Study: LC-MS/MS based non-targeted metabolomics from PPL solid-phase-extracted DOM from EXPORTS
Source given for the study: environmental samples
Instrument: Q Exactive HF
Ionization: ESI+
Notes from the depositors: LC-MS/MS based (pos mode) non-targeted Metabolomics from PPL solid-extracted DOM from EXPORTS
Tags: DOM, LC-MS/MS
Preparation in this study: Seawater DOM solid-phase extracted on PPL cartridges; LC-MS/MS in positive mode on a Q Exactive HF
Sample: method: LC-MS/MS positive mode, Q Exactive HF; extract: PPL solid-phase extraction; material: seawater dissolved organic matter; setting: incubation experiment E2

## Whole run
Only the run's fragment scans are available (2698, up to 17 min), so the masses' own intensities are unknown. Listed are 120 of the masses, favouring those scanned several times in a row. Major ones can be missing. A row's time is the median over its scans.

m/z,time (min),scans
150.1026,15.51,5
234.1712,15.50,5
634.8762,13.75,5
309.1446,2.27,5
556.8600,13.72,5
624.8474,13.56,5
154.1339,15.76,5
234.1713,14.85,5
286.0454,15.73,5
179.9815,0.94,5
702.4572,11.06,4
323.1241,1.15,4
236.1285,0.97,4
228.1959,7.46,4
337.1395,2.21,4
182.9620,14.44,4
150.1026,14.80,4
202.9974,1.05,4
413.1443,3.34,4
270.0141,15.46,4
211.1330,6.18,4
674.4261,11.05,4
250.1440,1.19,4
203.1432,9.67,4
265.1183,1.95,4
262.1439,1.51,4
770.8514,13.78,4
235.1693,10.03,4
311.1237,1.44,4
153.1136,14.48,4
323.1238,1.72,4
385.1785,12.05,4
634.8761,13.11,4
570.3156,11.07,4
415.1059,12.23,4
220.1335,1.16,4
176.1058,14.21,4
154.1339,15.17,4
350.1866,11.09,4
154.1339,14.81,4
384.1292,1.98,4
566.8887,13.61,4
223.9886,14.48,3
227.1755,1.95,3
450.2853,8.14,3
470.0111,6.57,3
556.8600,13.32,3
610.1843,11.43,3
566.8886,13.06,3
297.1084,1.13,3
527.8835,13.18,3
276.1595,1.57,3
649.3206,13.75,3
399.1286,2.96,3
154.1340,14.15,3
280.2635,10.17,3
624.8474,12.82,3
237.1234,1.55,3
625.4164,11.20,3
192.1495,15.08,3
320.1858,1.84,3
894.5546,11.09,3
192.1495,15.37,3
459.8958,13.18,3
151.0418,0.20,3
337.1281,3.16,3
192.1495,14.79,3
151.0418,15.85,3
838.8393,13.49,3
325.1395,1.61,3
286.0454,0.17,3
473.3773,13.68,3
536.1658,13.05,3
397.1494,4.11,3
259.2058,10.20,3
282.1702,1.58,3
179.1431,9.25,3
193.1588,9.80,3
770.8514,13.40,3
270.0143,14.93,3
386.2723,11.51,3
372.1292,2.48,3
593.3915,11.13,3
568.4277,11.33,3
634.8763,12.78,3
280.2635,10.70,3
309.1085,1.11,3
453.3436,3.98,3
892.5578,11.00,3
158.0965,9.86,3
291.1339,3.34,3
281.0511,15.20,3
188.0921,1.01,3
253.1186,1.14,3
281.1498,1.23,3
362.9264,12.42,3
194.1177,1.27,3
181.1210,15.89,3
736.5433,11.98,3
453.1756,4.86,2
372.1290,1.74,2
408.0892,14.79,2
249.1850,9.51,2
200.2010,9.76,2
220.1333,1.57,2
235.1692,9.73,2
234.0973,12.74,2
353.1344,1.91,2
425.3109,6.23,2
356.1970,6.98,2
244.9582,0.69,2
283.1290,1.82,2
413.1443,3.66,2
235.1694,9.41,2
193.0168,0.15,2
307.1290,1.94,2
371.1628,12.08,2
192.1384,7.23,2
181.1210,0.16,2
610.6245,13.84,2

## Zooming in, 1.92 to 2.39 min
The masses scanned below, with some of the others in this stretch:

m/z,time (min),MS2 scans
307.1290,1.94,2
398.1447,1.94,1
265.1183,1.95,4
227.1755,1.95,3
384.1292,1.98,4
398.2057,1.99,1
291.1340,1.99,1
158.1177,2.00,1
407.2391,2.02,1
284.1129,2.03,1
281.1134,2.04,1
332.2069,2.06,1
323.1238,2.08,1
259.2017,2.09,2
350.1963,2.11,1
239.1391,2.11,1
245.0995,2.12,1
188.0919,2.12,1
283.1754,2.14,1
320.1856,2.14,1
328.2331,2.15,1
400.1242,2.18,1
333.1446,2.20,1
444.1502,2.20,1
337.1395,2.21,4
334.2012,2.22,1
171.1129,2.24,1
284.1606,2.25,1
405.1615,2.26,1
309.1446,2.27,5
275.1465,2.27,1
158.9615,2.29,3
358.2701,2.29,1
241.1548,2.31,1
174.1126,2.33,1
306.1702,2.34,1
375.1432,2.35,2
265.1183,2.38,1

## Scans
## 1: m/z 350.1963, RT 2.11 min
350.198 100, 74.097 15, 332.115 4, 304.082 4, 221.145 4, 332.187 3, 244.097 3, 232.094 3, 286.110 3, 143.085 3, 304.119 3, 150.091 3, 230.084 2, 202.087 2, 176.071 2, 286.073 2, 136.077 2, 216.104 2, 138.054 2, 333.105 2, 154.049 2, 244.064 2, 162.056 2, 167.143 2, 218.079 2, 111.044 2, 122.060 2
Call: Formula candidates: C19H28NO5+ 0.72. The first would be C19H27NO5 as [M+H]+. Assuming C19H28NO5+: fragments: 332.187 C19H26NO4+, 216.104 C13H14NO2+, 202.087 C12H12NO2+, 176.071 C10H10NO2+, 167.143 C11H19O+, 162.056 C9H8NO2+, 154.049 C7H8NO3+, 136.077 C8H10NO+, 122.060 C7H8NO+, 111.044 C6H7O2+, 74.097 C4H12N+. Precursor loses H2O to 332.187.

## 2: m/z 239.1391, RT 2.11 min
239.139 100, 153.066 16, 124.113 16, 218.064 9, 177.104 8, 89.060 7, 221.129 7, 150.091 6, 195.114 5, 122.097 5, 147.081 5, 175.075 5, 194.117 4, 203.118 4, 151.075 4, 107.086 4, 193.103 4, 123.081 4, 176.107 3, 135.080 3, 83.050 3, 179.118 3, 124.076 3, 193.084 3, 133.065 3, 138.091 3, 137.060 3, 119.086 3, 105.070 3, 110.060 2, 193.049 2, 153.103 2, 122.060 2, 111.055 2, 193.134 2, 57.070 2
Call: Ion C12H19N2O3+, likely [M+H]+ of C12H18N2O3; structure open. Estimated probability 0.75.
Peak assignments: 239.139 C12H19N2O3+ precursor; 221.129 C12H17N2O2+; 203.118 C12H15N2O+; 195.114 C10H15N2O2+; 194.117 C11H16NO2+; 193.134 C11H17N2O+; 179.118 C10H15N2O+; 177.104 C10H13N2O+; 176.107 C11H14NO+; 175.075 C11H11O2+; 153.103 C8H13N2O+; 153.066 C7H9N2O2+; 151.075 C9H11O2+; 150.091 C9H12NO+; 147.081 C10H11O+; 138.091 C8H12NO+; 137.060 C8H9O2+; 135.080 C9H11O+; 133.065 C9H9O+; 124.113 C8H14N+; 124.076 C7H10NO+; 123.081 C8H11O+; 122.097 C8H12N+; 122.060 C7H8NO+; 119.086 C9H11+; 111.055 C5H7N2O+; 110.060 C6H8NO+; 107.086 C8H11+; 105.070 C8H9+; 83.050 C5H7O+; 57.070 C4H9+

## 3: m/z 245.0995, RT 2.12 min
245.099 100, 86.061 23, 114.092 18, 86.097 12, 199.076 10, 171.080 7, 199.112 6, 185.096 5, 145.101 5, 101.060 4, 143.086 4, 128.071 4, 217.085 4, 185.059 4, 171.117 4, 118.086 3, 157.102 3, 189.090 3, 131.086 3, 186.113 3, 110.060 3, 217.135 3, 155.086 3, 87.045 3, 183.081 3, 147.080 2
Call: Fragments with one fitting formula: 157.102 C12H13+, 155.086 C12H11+, 147.080 C10H11O+, 145.101 C11H13+, 143.086 C11H11+, 131.086 C10H11+, 128.071 C6H10NO2+, 114.092 C6H12NO+, 110.060 C6H8NO+, 101.060 C5H9O2+, 87.045 C4H7O2+, 86.097 C5H12N+, 86.061 C4H8NO+.

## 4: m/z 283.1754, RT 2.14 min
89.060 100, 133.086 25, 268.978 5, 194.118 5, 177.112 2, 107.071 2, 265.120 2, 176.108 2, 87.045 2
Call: [M+H]+ of C12H26O7, probably Hexaethylene glycol, OCCOCCOCCOCCOCCOCCO. Estimated probability 0.83. Likely class: Organooxygen compounds.
Structure candidates for C12H26O7 [M+H]+, most likely first: Hexaethylene glycol, OCCOCCOCCOCCOCCOCCO, p=83%; something else, p=17%
Peak assignments: 133.086 C6H13O3+; 89.060 C4H9O2+

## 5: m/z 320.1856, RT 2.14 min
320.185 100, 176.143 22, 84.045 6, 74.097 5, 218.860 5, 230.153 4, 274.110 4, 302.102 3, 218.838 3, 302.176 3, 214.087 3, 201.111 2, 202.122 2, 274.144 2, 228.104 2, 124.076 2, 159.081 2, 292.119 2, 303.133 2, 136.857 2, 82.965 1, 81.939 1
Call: Ion C18H26NO4+, likely [M+H]+ of C18H25NO4; structure open. Estimated probability 0.72.
Peak assignments: 320.185 C18H26NO4+ precursor; 302.176 C18H24NO3+; 274.144 C16H20NO3+; 176.143 C12H18N+; 159.081 C11H11O+; 124.076 C7H10NO+; 84.045 C4H6NO+; 74.097 C4H12N+

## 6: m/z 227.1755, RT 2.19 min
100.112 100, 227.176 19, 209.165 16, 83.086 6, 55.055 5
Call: [M+H]+ of C12H22N2O2; best candidate, uncertain: 1,8-diazacyclotetradecane-2,7-dione, O=C1CCCCC(=O)NCCCCCCN1. Estimated probability 0.64.
Structure candidates for C12H22N2O2 [M+H]+, most likely first: 1,8-diazacyclotetradecane-2,7-dione, O=C1CCCCC(=O)NCCCCCCN1, p=64%; something else, p=36%
Peak assignments: 227.176 C12H23N2O2+ precursor; 209.165 C12H21N2O+; 100.112 C6H14N+; 83.086 C6H11+; 55.055 C4H7+

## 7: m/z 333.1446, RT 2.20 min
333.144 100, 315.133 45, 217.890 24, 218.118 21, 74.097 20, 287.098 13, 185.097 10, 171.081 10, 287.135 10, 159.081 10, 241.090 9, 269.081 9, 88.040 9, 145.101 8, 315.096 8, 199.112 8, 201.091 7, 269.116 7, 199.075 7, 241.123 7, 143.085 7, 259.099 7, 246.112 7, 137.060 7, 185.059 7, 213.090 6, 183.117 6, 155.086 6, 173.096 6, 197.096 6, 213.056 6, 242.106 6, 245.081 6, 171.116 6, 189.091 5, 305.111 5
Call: Ion C17H21N2O5+, likely [M+H]+ of C17H20N2O5; structure open. A better scan would help confirm this. Estimated probability 0.86.
Peak assignments: 333.144 C17H21N2O5+ precursor; 269.081 C16H13O4+; 246.112 C14H16NO3+; 245.081 C14H13O4+; 242.106 C14H14N2O2+•; 241.123 C16H17O2+; 218.118 C13H16NO2+; 213.056 C13H9O3+; 201.091 C13H13O2+; 199.112 C14H15O+; 199.075 C13H11O2+; 189.091 C12H13O2+; 185.097 C13H13O+; 183.117 C14H15+; 173.096 C12H13O+; 171.081 C12H11O+; 159.081 C11H11O+; 155.086 C12H11+; 145.101 C11H13+; 143.085 C11H11+; 137.060 C8H9O2+; 88.040 C3H6NO2+; 74.097 C4H12N+

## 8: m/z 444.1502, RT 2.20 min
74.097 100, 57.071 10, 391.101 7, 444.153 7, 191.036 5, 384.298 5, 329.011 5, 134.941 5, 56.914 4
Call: Formula candidates: C19H26NO11+ 0.27. Fragments with one fitting formula: 74.097 C4H12N+.

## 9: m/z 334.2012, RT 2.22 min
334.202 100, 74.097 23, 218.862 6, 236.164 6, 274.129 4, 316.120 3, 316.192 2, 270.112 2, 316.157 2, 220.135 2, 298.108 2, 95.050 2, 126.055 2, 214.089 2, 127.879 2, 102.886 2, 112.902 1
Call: Ion C19H28NO4+, likely [M+H]+ of C19H27NO4; structure open. Estimated probability 0.83.
Peak assignments: 334.202 C19H28NO4+ precursor; 316.192 C19H26NO3+; 236.164 C14H22NO2+; 126.055 C6H8NO2+; 95.050 C6H7O+; 74.097 C4H12N+

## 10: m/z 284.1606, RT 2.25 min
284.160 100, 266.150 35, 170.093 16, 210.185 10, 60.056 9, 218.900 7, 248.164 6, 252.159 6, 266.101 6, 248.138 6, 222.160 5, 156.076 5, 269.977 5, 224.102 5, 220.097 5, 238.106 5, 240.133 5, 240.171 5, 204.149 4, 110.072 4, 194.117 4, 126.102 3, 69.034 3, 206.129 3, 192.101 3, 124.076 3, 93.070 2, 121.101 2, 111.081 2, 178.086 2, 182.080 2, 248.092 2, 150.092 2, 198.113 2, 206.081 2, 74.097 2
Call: Formula candidates: C13H22N3O4+ 0.54. The first would be C13H21N3O4 as [M+H]+. Assuming C13H22N3O4+: fragment formulas: 266.150 C13H20N3O3+, 240.171 C12H22N3O2+, 220.097 C12H14NO3+, 206.129 C11H16N3O+, 206.081 C11H12NO3+, 204.149 C12H18N3+, 198.113 C10H16NO3+, 194.117 C11H16NO2+, 178.086 C10H12NO2+, 170.093 C7H12N3O2+, 156.076 C6H10N3O2+, 150.092 C9H12NO+, 126.102 C6H12N3+, 124.076 C7H10NO+, 121.101 C9H13+, 111.081 C7H11O+, 110.072 C5H8N3+, 93.070 C7H9+, 74.097 C4H12N+, 69.034 C4H5O+. Precursor loses H2O to 266.150, CO2 to 240.171.

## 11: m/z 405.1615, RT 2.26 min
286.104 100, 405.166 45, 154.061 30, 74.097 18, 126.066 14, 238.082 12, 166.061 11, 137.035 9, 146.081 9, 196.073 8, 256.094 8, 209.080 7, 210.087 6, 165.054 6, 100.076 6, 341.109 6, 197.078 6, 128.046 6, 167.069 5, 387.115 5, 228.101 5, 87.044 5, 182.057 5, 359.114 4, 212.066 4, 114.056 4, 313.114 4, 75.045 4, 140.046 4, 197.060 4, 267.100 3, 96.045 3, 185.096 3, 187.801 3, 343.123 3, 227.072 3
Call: Fragments with one fitting formula: 146.081 C6H12NO3+, 100.076 C5H10NO+, 74.097 C4H12N+.

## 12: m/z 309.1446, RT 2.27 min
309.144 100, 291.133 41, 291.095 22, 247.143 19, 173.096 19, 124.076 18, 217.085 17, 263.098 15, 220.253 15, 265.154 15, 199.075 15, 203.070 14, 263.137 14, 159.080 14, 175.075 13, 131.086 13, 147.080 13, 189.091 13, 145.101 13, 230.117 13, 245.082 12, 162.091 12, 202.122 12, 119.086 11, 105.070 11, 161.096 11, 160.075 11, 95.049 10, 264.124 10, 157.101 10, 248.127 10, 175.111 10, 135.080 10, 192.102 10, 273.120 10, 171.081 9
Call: Composition C15H21N2O5+; not identified further. A better scan would help confirm this. Estimated probability 0.94.
Peak assignments: 309.144 C15H21N2O5+ precursor; 264.124 C14H18NO4+; 245.082 C14H13O4+; 203.070 C12H11O3+; 202.122 C13H16NO+; 199.075 C13H11O2+; 192.102 C11H14NO2+; 189.091 C12H13O2+; 175.111 C12H15O+; 175.075 C11H11O2+; 173.096 C12H13O+; 171.081 C12H11O+; 162.091 C10H12NO+; 161.096 C11H13O+; 159.080 C11H11O+; 157.101 C12H13+; 147.080 C10H11O+; 145.101 C11H13+; 135.080 C9H11O+; 131.086 C10H11+; 124.076 C7H10NO+; 119.086 C9H11+; 105.070 C8H9+; 95.049 C6H7O+

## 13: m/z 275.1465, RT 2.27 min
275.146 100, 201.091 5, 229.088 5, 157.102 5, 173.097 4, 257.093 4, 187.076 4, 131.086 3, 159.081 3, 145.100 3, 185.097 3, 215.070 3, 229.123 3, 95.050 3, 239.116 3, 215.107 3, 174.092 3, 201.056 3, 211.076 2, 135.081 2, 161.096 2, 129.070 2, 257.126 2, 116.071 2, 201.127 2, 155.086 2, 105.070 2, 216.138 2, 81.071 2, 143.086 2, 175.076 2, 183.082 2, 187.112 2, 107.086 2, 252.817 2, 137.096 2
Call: Composition C11H24NaO6+; not identified further. This ion alone may not settle the call.

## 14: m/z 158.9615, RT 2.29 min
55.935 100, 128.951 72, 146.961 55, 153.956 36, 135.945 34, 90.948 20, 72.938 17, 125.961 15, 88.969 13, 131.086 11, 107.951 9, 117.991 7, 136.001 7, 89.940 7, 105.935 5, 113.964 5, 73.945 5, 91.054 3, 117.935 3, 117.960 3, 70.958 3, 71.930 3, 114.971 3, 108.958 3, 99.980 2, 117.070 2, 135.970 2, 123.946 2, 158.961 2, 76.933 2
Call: Reads as salt cluster ion. Estimated probability 0.80.

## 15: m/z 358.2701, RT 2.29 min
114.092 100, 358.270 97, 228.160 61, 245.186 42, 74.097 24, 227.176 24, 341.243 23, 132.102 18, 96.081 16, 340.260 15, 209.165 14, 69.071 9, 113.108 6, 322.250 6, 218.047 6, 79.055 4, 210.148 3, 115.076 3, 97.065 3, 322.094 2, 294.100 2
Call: [M+H]+ of C18H35N3O4, probably 6-[6-(6-aminohexanoylamino)hexanoylamino]hexanoic acid, NCCCCCC(=O)NCCCCCC(=O)NCCCCCC(=O)O. Estimated probability 0.70.
Structure candidates for C18H35N3O4 [M+H]+, most likely first: 6-[6-(6-aminohexanoylamino)hexanoylamino]hexanoic acid, NCCCCCC(=O)NCCCCCC(=O)NCCCCCC(=O)O, p=70%; something else, p=30%
Peak assignments: 358.270 C18H36N3O4+ precursor; 340.260 C18H34N3O3+; 322.250 C18H32N3O2+; 245.186 C12H25N2O3+; 228.160 C12H22NO3+; 227.176 C12H23N2O2+; 209.165 C12H21N2O+; 132.102 C6H14NO2+; 114.092 C6H12NO+; 113.108 C6H13N2+; 96.081 C6H10N+; 79.055 C6H7+; 74.097 C4H12N+; 69.071 C5H9+

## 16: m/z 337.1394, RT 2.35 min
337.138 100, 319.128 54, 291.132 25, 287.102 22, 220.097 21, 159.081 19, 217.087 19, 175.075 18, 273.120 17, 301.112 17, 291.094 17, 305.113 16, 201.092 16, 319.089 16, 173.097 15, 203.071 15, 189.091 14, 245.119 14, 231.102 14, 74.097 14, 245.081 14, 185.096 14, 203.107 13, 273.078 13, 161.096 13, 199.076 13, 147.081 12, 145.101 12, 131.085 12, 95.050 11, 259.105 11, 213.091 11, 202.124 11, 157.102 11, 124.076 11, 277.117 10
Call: Fragments with one fitting formula: 161.096 C11H13O+, 159.081 C11H11O+, 157.102 C12H13+, 145.101 C11H13+, 124.076 C7H10NO+, 95.050 C6H7O+, 74.097 C4H12N+.

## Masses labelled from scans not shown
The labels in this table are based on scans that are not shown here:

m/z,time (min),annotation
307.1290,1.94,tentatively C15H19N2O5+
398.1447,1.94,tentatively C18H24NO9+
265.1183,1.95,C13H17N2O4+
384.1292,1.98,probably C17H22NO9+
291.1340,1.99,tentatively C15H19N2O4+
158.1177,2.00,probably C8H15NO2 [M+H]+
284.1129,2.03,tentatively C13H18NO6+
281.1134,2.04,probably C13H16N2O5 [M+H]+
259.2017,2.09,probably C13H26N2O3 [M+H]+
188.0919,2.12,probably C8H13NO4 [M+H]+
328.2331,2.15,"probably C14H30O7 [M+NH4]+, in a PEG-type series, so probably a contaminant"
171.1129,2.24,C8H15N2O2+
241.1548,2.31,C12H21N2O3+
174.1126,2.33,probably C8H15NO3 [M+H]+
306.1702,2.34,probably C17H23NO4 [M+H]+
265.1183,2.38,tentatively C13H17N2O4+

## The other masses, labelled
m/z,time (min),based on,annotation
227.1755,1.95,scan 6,"tentatively 1,8-diazacyclotetradecane-2,7-dione, C12H22N2O2 [M+H]+, usually a lab contaminant"
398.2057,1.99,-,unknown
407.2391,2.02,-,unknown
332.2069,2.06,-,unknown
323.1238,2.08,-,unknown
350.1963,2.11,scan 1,unknown
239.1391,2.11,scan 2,probably C12H18N2O3 [M+H]+
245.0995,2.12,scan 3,unknown
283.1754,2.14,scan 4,"likely Hexaethylene glycol, C12H26O7 [M+H]+, usually a lab contaminant"
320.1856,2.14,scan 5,probably C18H25NO4 [M+H]+
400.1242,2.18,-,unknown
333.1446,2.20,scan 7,probably C17H20N2O5 [M+H]+
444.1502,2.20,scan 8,unknown
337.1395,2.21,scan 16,unknown
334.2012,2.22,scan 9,probably C19H27NO4 [M+H]+
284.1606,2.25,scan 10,unknown
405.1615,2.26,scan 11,unknown
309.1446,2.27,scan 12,probably C15H21N2O5+
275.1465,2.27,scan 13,probably C11H24NaO6+
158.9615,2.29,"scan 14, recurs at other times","probably a salt cluster ion (perhaps background, or a peak's tail)"
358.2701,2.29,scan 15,"likely 6-[6-(6-aminohexanoylamino)hexanoylamino]hexanoic acid, C18H35N3O4 [M+H]+, usually a lab contaminant"
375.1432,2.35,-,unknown